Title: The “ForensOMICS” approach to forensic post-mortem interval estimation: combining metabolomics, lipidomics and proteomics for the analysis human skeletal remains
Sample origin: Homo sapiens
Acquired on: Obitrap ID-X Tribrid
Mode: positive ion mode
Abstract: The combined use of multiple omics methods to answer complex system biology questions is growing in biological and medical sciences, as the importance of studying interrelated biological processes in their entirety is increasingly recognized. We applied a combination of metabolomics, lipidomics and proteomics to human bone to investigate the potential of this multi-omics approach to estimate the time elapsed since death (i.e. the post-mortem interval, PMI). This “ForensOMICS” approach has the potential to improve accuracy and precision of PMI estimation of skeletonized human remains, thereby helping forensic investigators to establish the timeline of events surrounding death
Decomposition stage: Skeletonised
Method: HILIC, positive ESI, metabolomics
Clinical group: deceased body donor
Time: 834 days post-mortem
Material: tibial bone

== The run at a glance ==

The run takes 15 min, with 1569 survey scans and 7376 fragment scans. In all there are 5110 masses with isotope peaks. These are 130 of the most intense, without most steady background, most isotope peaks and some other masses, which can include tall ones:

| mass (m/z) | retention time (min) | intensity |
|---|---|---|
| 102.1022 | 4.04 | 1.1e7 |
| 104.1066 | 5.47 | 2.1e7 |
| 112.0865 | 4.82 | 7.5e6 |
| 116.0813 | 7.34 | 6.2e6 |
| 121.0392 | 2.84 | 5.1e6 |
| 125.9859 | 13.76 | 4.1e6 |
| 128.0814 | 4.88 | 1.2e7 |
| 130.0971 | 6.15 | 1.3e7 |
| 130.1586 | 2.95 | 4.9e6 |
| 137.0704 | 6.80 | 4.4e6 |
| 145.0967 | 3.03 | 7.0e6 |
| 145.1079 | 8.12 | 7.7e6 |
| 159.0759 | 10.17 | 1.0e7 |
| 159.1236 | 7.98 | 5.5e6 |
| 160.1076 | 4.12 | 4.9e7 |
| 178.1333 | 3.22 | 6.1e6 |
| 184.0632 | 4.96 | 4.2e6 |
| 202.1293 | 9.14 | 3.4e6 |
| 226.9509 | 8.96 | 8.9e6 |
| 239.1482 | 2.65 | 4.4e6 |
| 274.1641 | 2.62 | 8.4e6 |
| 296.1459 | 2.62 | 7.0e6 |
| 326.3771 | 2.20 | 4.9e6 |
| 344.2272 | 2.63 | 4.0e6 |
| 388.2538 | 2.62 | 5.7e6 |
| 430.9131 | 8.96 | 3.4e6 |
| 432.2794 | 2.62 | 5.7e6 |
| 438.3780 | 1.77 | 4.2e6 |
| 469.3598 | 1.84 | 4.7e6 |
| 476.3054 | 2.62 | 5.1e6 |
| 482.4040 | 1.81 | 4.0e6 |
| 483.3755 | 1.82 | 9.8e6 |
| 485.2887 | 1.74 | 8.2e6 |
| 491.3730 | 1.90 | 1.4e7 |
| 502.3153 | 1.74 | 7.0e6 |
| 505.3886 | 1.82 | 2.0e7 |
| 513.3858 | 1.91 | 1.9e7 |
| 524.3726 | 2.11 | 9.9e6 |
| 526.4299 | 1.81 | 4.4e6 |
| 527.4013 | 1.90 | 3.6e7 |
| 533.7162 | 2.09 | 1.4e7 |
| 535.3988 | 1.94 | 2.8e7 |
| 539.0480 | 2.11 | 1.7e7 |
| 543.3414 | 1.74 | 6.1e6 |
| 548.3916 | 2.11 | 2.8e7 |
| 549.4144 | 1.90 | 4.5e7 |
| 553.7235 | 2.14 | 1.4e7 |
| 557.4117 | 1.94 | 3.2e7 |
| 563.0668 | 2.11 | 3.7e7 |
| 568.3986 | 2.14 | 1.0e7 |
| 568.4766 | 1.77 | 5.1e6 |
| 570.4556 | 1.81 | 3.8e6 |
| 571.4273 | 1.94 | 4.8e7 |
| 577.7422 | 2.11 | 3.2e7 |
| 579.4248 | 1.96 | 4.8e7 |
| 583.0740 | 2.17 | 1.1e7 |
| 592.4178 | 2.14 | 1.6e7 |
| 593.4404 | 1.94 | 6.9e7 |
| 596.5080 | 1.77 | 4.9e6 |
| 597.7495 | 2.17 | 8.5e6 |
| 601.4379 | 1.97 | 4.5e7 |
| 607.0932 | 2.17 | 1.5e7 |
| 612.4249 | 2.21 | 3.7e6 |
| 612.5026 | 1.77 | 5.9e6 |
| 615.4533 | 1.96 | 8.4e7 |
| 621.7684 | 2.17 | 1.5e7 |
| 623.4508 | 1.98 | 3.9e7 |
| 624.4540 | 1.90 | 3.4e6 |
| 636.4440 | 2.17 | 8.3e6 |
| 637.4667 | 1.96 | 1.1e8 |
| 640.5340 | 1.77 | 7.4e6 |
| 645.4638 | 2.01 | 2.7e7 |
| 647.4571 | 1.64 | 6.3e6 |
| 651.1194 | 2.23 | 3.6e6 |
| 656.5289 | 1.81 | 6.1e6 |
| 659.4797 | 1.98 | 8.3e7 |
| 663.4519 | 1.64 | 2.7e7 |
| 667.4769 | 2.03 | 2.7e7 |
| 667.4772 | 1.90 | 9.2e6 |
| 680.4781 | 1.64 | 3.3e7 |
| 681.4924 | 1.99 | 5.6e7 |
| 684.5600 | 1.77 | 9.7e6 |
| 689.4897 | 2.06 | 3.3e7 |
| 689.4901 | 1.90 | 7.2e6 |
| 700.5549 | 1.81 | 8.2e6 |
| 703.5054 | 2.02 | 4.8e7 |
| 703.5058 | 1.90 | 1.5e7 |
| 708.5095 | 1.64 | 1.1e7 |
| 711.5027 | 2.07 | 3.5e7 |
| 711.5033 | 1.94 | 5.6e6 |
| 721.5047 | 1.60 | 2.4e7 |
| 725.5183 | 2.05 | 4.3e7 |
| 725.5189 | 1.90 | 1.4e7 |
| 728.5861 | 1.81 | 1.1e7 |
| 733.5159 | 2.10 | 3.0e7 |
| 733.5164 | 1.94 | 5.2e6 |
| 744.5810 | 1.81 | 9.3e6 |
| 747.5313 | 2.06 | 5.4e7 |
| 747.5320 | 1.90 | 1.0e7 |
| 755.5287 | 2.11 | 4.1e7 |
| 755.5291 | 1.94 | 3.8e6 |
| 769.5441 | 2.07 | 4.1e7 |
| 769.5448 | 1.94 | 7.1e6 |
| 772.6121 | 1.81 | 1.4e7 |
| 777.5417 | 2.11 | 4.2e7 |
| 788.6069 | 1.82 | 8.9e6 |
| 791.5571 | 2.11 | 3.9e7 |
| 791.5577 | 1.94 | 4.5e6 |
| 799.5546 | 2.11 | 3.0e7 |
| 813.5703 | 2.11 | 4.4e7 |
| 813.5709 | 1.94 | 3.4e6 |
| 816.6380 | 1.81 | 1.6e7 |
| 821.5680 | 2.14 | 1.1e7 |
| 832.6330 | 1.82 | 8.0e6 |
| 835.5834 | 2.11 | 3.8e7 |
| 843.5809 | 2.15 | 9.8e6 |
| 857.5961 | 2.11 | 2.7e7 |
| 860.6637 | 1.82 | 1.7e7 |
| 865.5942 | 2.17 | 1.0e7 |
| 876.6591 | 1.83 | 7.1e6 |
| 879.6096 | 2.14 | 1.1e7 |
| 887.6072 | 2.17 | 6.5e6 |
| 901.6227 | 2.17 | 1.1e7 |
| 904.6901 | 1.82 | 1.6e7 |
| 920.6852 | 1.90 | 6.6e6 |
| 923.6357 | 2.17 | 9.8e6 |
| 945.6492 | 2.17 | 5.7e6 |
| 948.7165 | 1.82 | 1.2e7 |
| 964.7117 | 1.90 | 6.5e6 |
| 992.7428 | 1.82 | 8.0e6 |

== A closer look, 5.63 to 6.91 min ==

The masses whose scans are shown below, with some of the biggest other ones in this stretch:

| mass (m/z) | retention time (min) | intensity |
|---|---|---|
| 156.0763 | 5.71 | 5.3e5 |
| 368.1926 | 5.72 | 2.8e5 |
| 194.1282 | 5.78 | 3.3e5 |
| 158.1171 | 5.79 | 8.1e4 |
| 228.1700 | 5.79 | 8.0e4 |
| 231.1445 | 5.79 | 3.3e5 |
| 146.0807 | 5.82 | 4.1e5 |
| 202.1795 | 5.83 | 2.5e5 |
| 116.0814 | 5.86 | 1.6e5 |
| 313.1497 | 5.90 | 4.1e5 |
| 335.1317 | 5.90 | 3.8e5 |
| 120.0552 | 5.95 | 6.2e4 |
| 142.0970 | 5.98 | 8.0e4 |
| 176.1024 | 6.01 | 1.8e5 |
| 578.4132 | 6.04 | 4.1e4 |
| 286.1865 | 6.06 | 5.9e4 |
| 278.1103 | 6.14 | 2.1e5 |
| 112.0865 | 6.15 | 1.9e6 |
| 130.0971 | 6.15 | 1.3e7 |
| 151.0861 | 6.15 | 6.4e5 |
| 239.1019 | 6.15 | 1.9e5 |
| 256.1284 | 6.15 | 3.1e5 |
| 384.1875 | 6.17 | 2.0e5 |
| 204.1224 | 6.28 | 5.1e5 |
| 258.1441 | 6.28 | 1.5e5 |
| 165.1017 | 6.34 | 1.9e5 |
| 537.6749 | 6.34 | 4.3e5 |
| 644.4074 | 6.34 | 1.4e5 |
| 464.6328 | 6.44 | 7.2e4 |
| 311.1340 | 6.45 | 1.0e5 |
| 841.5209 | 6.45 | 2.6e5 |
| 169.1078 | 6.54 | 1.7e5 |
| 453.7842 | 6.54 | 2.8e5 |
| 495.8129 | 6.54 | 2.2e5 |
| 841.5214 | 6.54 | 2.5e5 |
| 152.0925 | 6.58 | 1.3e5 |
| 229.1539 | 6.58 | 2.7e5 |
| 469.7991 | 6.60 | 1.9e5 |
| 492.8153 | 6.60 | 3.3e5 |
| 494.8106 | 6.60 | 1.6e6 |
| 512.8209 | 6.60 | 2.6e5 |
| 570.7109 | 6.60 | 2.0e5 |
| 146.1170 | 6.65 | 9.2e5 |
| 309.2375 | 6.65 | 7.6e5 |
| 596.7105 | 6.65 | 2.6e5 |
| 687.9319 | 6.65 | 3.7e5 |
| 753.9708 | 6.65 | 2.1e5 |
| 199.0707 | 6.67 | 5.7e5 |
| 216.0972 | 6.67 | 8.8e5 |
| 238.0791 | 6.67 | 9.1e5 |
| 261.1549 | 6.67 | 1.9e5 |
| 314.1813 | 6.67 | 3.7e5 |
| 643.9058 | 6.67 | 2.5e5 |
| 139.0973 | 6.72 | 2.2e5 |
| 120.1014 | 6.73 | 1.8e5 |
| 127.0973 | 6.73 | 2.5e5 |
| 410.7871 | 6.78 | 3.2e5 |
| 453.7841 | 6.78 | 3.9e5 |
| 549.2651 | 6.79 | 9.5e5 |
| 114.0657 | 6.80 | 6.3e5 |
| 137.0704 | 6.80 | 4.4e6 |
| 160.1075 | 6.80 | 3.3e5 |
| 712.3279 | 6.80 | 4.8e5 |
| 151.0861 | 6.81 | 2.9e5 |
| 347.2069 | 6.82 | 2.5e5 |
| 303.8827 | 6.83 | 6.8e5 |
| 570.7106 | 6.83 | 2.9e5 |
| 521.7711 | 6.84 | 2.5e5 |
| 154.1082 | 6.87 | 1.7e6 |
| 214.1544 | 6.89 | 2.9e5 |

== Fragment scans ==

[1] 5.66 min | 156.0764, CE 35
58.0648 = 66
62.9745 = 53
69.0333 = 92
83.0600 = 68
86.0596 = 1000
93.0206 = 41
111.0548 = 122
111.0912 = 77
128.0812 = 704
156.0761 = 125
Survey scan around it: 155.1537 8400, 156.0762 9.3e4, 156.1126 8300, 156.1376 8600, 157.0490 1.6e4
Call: Ion formula C6H10N3O2+; adduct and structure open.
Peak formulas, by exact mass:
  58.0648 C3H8N+
  69.0333 C4H5O+
  83.0600 C4H7N2+
  86.0596 C4H8NO+
  111.0548 C5H7N2O+
  128.0812 C5H10N3O+
  156.0761 C6H10N3O2+ precursor

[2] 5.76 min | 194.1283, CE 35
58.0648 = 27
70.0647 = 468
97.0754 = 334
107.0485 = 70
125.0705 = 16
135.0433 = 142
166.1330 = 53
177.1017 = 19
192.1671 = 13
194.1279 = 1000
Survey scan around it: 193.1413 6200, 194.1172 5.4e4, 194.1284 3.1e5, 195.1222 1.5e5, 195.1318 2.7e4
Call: Ion formula C10H16N3O+; adduct and structure open.
Peak formulas, by exact mass:
  58.0648 C3H8N+
  70.0647 C4H8N+
  97.0754 C5H9N2+
  107.0485 C7H7O+
  166.1330 C9H16N3+
  177.1017 C10H13N2O+
  194.1279 C10H16N3O+ precursor

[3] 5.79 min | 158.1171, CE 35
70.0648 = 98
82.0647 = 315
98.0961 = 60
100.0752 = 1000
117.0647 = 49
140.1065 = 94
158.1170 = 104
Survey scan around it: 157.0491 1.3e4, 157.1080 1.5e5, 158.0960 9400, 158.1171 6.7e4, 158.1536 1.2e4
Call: Ion C8H16NO2+, likely [M+H]+ of C8H15NO2; structure open.
Peak formulas, by exact mass:
  70.0648 C4H8N+
  82.0647 C5H8N+
  98.0961 C6H12N+
  100.0752 C5H10NO+
  140.1065 C8H14NO+
  158.1170 C8H16NO2+ precursor

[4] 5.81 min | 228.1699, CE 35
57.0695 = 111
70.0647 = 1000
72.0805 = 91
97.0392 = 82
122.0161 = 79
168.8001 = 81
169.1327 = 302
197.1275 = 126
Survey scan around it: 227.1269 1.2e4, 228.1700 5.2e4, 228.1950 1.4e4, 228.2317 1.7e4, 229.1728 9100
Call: Ion C11H22N3O2+, likely [M+H]+ of C11H21N3O2; structure open. Likely class: Carboxylic acids and derivatives.
Peak formulas, by exact mass:
  57.0695 C4H9+
  70.0647 C4H8N+
  72.0805 C4H10N+
  97.0392 C4H5N2O+
  169.1327 C9H17N2O+
  197.1275 C10H17N2O2+
Candidates for C11H21N3O2 [M+H]+, with the chance of each:
  0.15 CNC(=O)C(NC(=O)C1CCCN1)C(C)C (in silico)
  0.85 something else

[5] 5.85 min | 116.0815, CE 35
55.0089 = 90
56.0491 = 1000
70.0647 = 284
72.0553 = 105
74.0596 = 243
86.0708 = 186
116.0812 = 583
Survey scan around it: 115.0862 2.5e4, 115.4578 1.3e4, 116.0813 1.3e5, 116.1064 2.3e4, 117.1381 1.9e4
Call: Ion C4H10N3O+, likely [M+H]+ of C4H9N3O; structure open.
Peak formulas, by exact mass:
  56.0491 C3H6N+
  74.0596 C3H8NO+
  86.0708 C3H8N3+
  116.0812 C4H10N3O+ precursor

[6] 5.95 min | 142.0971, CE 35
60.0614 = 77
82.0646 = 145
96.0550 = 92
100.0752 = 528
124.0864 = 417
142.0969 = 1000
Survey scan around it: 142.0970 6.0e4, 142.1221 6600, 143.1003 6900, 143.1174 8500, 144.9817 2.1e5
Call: Ion C6H12N3O+, likely [M+H]+ of C6H11N3O; structure open.
Peak formulas, by exact mass:
  82.0646 C5H8N+
  96.0550 C4H6N3+
  100.0752 C5H10NO+
  124.0864 C6H10N3+
  142.0969 C6H12N3O+ precursor

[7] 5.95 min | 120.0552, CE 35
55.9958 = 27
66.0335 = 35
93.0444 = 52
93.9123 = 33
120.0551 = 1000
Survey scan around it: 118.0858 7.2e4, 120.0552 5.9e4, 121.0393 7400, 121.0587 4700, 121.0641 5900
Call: Ion C6H6N3+, likely [M+H]+ of C6H5N3; structure open.
Peak formulas, by exact mass:
  66.0335 C4H4N+
  93.0444 C5H5N2+
  120.0551 C6H6N3+ precursor
Candidates for C6H5N3 [M+H]+, with the chance of each:
  0.28 7H-pyrrolo[2,3-d]pyrimidine, c1ncc2cc[nH]c2n1
  0.09 3-aminopyridine-2-carbonitrile, N#Cc1ncccc1N
  0.05 imidazo[1,2-a]pyrazine, c1cn2ccnc2cn1
  0.58 something else

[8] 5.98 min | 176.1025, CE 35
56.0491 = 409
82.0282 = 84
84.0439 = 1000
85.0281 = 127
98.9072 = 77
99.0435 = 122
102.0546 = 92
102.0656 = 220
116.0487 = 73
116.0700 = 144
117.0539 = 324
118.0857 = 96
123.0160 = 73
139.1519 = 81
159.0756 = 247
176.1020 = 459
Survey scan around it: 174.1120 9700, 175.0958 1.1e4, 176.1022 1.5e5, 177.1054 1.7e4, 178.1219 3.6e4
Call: Ion C6H14N3O3+, likely [M+H]+ of C6H13N3O3; structure open. Likely class: Carboxylic acids and derivatives.
Peak formulas, by exact mass:
  56.0491 C3H6N+
  82.0282 C4H4NO+
  84.0439 C4H6NO+
  85.0281 C4H5O2+
  99.0435 C5H7O2+
  102.0546 C4H8NO2+
  102.0656 C3H8N3O+
  116.0700 C5H10NO2+
  117.0539 C5H9O3+
  118.0857 C5H12NO2+
  159.0756 C6H11N2O3+
  176.1020 C6H14N3O3+ precursor
Candidates for C6H13N3O3 [M+H]+, with the chance of each:
  0.13 COC(=O)CC(O)CN=C(N)N (in silico)
  0.87 something else

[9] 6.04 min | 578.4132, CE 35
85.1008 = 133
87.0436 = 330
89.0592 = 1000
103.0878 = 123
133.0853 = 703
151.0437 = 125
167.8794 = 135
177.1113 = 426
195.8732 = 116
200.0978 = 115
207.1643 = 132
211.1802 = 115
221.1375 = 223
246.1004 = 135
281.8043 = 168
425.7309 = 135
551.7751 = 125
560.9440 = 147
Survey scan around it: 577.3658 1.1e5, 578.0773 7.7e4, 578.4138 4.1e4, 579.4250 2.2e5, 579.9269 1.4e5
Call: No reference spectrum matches. No formula scored well. The spectrum may be mixed.

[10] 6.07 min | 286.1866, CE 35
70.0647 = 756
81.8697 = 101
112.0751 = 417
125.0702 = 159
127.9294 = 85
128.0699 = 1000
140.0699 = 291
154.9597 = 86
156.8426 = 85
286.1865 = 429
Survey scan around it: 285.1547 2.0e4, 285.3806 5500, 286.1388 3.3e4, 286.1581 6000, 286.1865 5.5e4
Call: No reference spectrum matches. No formula scored well.

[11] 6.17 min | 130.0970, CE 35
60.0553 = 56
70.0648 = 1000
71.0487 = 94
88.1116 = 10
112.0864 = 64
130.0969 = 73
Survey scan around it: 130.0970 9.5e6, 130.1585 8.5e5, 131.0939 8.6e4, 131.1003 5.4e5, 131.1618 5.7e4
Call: Ion C5H12N3O+, likely [M+H]+ of C5H11N3O; structure open.
Peak formulas, by exact mass:
  70.0648 C4H8N+
  71.0487 C4H7O+
  112.0864 C5H10N3+
  130.0969 C5H12N3O+ precursor
Candidates for C5H11N3O [M+H]+, with the chance of each:
  0.30 4-guanidinobutanal, N=C(N)NCCCC=O
  0.15 2-hydroxypyrrolidine-1-carboximidamide, N=C(N)N1CCCC1O
  0.55 something else

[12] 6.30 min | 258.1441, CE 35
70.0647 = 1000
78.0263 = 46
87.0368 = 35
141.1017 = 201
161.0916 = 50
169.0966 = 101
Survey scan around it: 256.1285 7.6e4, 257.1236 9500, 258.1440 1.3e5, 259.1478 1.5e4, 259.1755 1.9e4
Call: Ion C11H20N3O4+, likely [M+H]+ of C11H19N3O4; structure open. Likely class: Carboxylic acids and derivatives.
Peak formulas, by exact mass:
  70.0647 C4H8N+
  141.1017 C7H13N2O+
  161.0916 C6H13N2O3+
  169.0966 C8H13N2O2+
Candidates for C11H19N3O4 [M+H]+, with the chance of each:
  0.46 Pro-Ala-Ala, CC(NC(=O)C(C)NC(=O)C1CCCN1)C(=O)O
  0.54 something else

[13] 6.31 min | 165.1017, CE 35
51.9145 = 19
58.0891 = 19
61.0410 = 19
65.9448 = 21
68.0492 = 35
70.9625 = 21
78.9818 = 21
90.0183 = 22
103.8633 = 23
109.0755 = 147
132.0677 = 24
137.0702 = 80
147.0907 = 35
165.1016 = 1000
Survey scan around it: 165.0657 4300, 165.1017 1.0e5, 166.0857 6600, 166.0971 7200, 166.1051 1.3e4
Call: Ion C9H13N2O+, likely [M+H]+ of C9H12N2O; structure open.
Peak formulas, by exact mass:
  68.0492 C4H6N+
  109.0755 C6H9N2+
  132.0677 C8H8N2+•
  137.0702 C7H9N2O+
  147.0907 C9H11N2+
  165.1016 C9H13N2O+ precursor

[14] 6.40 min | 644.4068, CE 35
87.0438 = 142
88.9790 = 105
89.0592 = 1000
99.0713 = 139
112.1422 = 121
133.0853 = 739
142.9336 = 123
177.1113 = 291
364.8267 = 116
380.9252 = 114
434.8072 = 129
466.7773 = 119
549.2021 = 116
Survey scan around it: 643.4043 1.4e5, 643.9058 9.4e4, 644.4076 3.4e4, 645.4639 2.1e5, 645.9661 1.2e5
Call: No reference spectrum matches. No formula scored well. The spectrum may be mixed.

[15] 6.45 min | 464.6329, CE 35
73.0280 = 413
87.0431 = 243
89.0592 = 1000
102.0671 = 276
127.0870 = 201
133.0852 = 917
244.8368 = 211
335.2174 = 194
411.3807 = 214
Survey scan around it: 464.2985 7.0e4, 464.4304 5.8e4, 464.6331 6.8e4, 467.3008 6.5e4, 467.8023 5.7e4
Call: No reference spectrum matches. No formula scored well. The spectrum may be mixed.

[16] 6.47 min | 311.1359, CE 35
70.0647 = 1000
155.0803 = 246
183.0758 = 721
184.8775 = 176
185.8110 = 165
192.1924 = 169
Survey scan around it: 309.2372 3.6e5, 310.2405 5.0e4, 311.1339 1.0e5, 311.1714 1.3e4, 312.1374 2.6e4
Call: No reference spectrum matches. No formula scored well.

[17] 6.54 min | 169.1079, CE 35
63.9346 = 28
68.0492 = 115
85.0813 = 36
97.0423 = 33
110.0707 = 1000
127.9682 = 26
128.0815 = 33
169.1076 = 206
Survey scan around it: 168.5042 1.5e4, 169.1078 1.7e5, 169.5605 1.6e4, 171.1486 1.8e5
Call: Ion C7H13N4O+, likely [M+H]+ of C7H12N4O; structure open.
Peak formulas, by exact mass:
  68.0492 C4H6N+
  110.0707 C5H8N3+
  169.1076 C7H13N4O+ precursor

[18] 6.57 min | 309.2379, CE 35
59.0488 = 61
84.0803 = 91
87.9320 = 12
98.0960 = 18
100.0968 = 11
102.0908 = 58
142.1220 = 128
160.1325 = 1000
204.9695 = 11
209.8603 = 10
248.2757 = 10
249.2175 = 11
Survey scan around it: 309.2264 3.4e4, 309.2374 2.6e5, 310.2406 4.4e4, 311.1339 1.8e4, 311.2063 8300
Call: Ion C14H33N2O5+, likely [M+H]+ of C14H32N2O5; structure open. Likely class: Organonitrogen compounds.
Peak formulas, by exact mass:
  59.0488 C3H7O+
  84.0803 C5H10N+
  102.0908 C5H12NO+
  142.1220 C8H16NO+
  160.1325 C8H18NO2+
Candidates for C14H32N2O5 [M+H]+, with the chance of each:
  0.12 CC(O)CN(CC[N+]([O-])(CC(C)O)CC(C)O)CC(C)O (in silico)
  0.06 CC(O)CN(CCN(CC(C)O)CC(O)CO)CC(C)O (in silico)
  0.82 something else

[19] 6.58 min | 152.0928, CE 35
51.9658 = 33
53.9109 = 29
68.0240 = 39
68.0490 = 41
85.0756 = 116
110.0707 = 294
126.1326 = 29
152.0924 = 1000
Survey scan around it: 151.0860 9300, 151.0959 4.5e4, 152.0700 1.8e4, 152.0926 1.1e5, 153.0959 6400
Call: Ion C6H10N5+, likely [M+H]+ of C6H9N5; structure open.
Peak formulas, by exact mass:
  68.0490 C4H6N+
  85.0756 C4H9N2+
  110.0707 C5H8N3+
  152.0924 C6H10N5+ precursor
Candidates for C6H9N5 [M+H]+, with the chance of each:
  0.07 6-cyclopropyl-1,3,5-triazine-2,4-diamine, Nc1nc(N)nc(C2CC2)n1
  0.06 6-prop-1-en-2-yl-1,3,5-triazine-2,4-diamine, C=C(C)c1nc(N)nc(N)n1
  0.03 N=c1nc(N)nc2n1CCC2 (in silico)
  0.84 something else

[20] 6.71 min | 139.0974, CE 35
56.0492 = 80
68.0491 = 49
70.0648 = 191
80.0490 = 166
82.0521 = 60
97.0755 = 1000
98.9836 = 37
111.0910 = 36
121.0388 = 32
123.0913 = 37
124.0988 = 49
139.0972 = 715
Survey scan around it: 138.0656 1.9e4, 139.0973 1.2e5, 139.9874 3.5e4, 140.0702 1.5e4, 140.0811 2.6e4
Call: Ion C6H11N4+, likely [M+H]+ of C6H10N4; structure open.
Peak formulas, by exact mass:
  56.0492 C3H6N+
  68.0491 C4H6N+
  70.0648 C4H8N+
  80.0490 C5H6N+
  97.0755 C5H9N2+
  139.0972 C6H11N4+ precursor
Candidates for C6H10N4 [M+H]+, with the chance of each:
  0.10 3,5-dimethylpyrazole-1-carboximidamide, Cc1cc(C)n(C(=N)N)n1
  0.04 1,7-dimethyl-3H-1,3,5-triazepin-2-imine, CC1=CN=CNC(=N)N1C
  0.86 something else

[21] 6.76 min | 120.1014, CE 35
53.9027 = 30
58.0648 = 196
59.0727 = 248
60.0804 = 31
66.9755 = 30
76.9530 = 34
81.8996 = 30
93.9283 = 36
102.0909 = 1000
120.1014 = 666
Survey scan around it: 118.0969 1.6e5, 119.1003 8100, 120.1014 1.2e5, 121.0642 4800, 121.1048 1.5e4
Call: Ion formula C5H14NO2+; adduct and structure open. Likely class: Organonitrogen compounds.
Peak formulas, by exact mass:
  58.0648 C3H8N+
  102.0909 C5H12NO+
  120.1014 C5H14NO2+ precursor
Candidates for C5H13NO2 [M+H]+, with the chance of each:
  0.47 1-hydroxy-2-(trimethylazaniumyl)ethanolate, C[N+](C)(C)CC([O-])O
  0.53 something else

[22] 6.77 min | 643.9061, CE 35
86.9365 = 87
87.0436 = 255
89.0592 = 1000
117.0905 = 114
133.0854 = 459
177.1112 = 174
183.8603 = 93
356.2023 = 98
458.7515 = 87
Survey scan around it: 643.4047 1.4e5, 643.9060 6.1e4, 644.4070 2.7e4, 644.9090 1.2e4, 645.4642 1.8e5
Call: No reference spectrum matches. No formula scored well. The spectrum may be mixed.

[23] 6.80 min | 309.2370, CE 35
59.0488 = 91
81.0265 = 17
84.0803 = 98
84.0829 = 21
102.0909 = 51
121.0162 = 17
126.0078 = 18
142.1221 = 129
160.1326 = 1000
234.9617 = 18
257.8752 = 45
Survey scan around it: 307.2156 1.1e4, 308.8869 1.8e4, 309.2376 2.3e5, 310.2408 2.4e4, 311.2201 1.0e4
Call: Ion C14H33N2O5+, likely [M+H]+ of C14H32N2O5; structure open. Likely class: Organonitrogen compounds.
Peak formulas, by exact mass:
  59.0488 C3H7O+
  84.0803 C5H10N+
  102.0909 C5H12NO+
  142.1221 C8H16NO+
  160.1326 C8H18NO2+
Candidates for C14H32N2O5 [M+H]+, with the chance of each:
  0.12 CC(O)CN(CC[N+]([O-])(CC(C)O)CC(C)O)CC(C)O (in silico)
  0.06 CC(O)CN(CCN(CC(C)O)CC(O)CO)CC(C)O (in silico)
  0.82 something else

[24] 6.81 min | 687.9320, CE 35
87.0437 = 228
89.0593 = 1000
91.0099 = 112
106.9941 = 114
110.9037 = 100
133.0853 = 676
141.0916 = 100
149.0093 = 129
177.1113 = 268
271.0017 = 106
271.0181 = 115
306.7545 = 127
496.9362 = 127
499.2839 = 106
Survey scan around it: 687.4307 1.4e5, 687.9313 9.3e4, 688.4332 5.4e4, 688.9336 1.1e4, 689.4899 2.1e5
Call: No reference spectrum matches. No formula scored well. The spectrum may be mixed.

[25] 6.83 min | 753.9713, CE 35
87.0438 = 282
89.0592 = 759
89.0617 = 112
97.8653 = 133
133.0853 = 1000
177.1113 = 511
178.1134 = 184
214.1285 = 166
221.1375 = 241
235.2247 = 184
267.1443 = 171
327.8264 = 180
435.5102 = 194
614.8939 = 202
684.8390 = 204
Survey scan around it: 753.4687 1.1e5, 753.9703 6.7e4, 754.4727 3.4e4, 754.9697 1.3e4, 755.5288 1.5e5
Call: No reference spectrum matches. No formula scored well. The spectrum may be mixed.

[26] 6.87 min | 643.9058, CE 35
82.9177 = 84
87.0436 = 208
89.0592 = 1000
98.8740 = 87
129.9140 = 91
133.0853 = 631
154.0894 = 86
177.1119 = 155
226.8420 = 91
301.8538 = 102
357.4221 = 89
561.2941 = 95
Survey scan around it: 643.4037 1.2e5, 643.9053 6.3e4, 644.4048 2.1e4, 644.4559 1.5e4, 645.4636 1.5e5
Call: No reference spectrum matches. No formula scored well. The spectrum may be mixed.

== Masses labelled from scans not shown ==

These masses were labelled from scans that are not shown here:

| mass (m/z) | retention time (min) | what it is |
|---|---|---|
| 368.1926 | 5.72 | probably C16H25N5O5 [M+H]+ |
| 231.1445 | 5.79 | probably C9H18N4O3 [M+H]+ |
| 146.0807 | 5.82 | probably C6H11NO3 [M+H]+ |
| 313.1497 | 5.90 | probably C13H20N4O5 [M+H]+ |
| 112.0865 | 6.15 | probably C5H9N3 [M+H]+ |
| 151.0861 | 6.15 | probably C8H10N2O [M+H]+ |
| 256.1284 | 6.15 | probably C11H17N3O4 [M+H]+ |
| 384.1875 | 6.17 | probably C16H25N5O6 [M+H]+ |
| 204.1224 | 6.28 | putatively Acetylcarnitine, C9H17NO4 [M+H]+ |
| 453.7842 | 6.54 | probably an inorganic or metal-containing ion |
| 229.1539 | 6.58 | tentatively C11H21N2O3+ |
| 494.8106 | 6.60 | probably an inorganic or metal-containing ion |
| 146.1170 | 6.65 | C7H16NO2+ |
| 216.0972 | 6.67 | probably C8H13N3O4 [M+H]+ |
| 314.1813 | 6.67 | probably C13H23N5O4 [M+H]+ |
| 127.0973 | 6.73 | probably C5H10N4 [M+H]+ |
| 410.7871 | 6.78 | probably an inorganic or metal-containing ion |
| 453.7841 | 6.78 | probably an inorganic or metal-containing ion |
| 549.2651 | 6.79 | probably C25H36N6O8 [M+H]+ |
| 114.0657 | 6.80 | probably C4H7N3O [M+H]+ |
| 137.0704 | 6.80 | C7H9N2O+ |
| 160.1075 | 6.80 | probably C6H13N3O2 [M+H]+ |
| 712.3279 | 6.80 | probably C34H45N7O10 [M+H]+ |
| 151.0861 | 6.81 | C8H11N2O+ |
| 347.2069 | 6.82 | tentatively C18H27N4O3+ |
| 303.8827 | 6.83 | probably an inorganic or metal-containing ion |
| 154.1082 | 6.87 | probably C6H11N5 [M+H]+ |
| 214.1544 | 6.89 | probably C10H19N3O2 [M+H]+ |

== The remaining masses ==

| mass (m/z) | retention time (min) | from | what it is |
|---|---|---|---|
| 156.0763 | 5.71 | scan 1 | C6H10N3O2+ |
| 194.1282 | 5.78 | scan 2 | C10H16N3O+ |
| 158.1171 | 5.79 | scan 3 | probably C8H15NO2 [M+H]+ |
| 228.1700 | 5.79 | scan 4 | probably C11H21N3O2 [M+H]+ |
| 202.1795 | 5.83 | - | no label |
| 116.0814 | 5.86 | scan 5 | probably C4H9N3O [M+H]+ |
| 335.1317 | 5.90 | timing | probably [M+Na]+ of the molecule that gives 313.1497 (C13H20N4O5) |
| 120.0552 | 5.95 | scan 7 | probably C6H5N3 [M+H]+ |
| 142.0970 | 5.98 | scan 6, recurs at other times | probably C6H11N3O [M+H]+ (perhaps background, or a peak's tail) |
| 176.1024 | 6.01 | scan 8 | probably C6H13N3O3 [M+H]+ |
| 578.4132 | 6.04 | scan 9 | no label |
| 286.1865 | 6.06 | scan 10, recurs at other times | no label (perhaps background, or a peak's tail) |
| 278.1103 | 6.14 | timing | probably [M+Na]+ of the molecule that gives 256.1284 (C11H17N3O4) |
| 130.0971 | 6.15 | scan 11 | probably C5H11N3O [M+H]+ |
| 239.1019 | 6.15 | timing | probably [M+H-NH3]+ of the molecule that gives 256.1284 (C11H17N3O4) |
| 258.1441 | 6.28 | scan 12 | probably C11H19N3O4 [M+H]+ |
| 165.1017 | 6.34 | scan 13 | probably C9H12N2O [M+H]+ |
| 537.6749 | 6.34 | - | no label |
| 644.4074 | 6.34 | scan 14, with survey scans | probably an isotope peak of 643.4041 |
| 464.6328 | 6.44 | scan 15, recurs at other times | no label (perhaps background, or a peak's tail) |
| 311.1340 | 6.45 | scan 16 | no label |
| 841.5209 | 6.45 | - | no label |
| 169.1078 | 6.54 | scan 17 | probably C7H12N4O [M+H]+ |
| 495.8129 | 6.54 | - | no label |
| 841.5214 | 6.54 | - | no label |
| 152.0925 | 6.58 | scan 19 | probably C6H9N5 [M+H]+ |
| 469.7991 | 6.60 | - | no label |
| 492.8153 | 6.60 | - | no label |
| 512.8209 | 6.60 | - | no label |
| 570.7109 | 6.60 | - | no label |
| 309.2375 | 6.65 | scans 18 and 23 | probably C14H32N2O5 [M+H]+ |
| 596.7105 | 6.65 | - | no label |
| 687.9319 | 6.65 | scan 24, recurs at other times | no label (perhaps background, or a peak's tail) |
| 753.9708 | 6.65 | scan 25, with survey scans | probably an isotope peak of 753.4694 |
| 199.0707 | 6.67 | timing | probably [M+H-NH3]+ of the molecule that gives 216.0972 (C8H13N3O4) |
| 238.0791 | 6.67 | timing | probably [M+Na]+ of the molecule that gives 216.0972 (C8H13N3O4) |
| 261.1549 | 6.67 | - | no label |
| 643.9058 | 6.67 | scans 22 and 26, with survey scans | probably an isotope peak of 643.4041 |
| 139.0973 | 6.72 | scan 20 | probably C6H10N4 [M+H]+ |
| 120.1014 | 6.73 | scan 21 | C5H14NO2+ |
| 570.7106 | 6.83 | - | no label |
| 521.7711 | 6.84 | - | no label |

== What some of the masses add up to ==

- At 5.90 min, 2 masses probably come from one molecule, C13H20N4O5: 313.1497 [M+H]+ and 335.1317 [M+Na]+.
- At 6.15 min, 3 masses probably come from one molecule, C11H17N3O4: 256.1284 [M+H]+, 278.1103 [M+Na]+ and 239.1019 [M+H-NH3]+.
- At 6.67 min, 3 masses probably come from one molecule, C8H13N3O4: 216.0972 [M+H]+, 238.0791 [M+Na]+ and 199.0707 [M+H-NH3]+.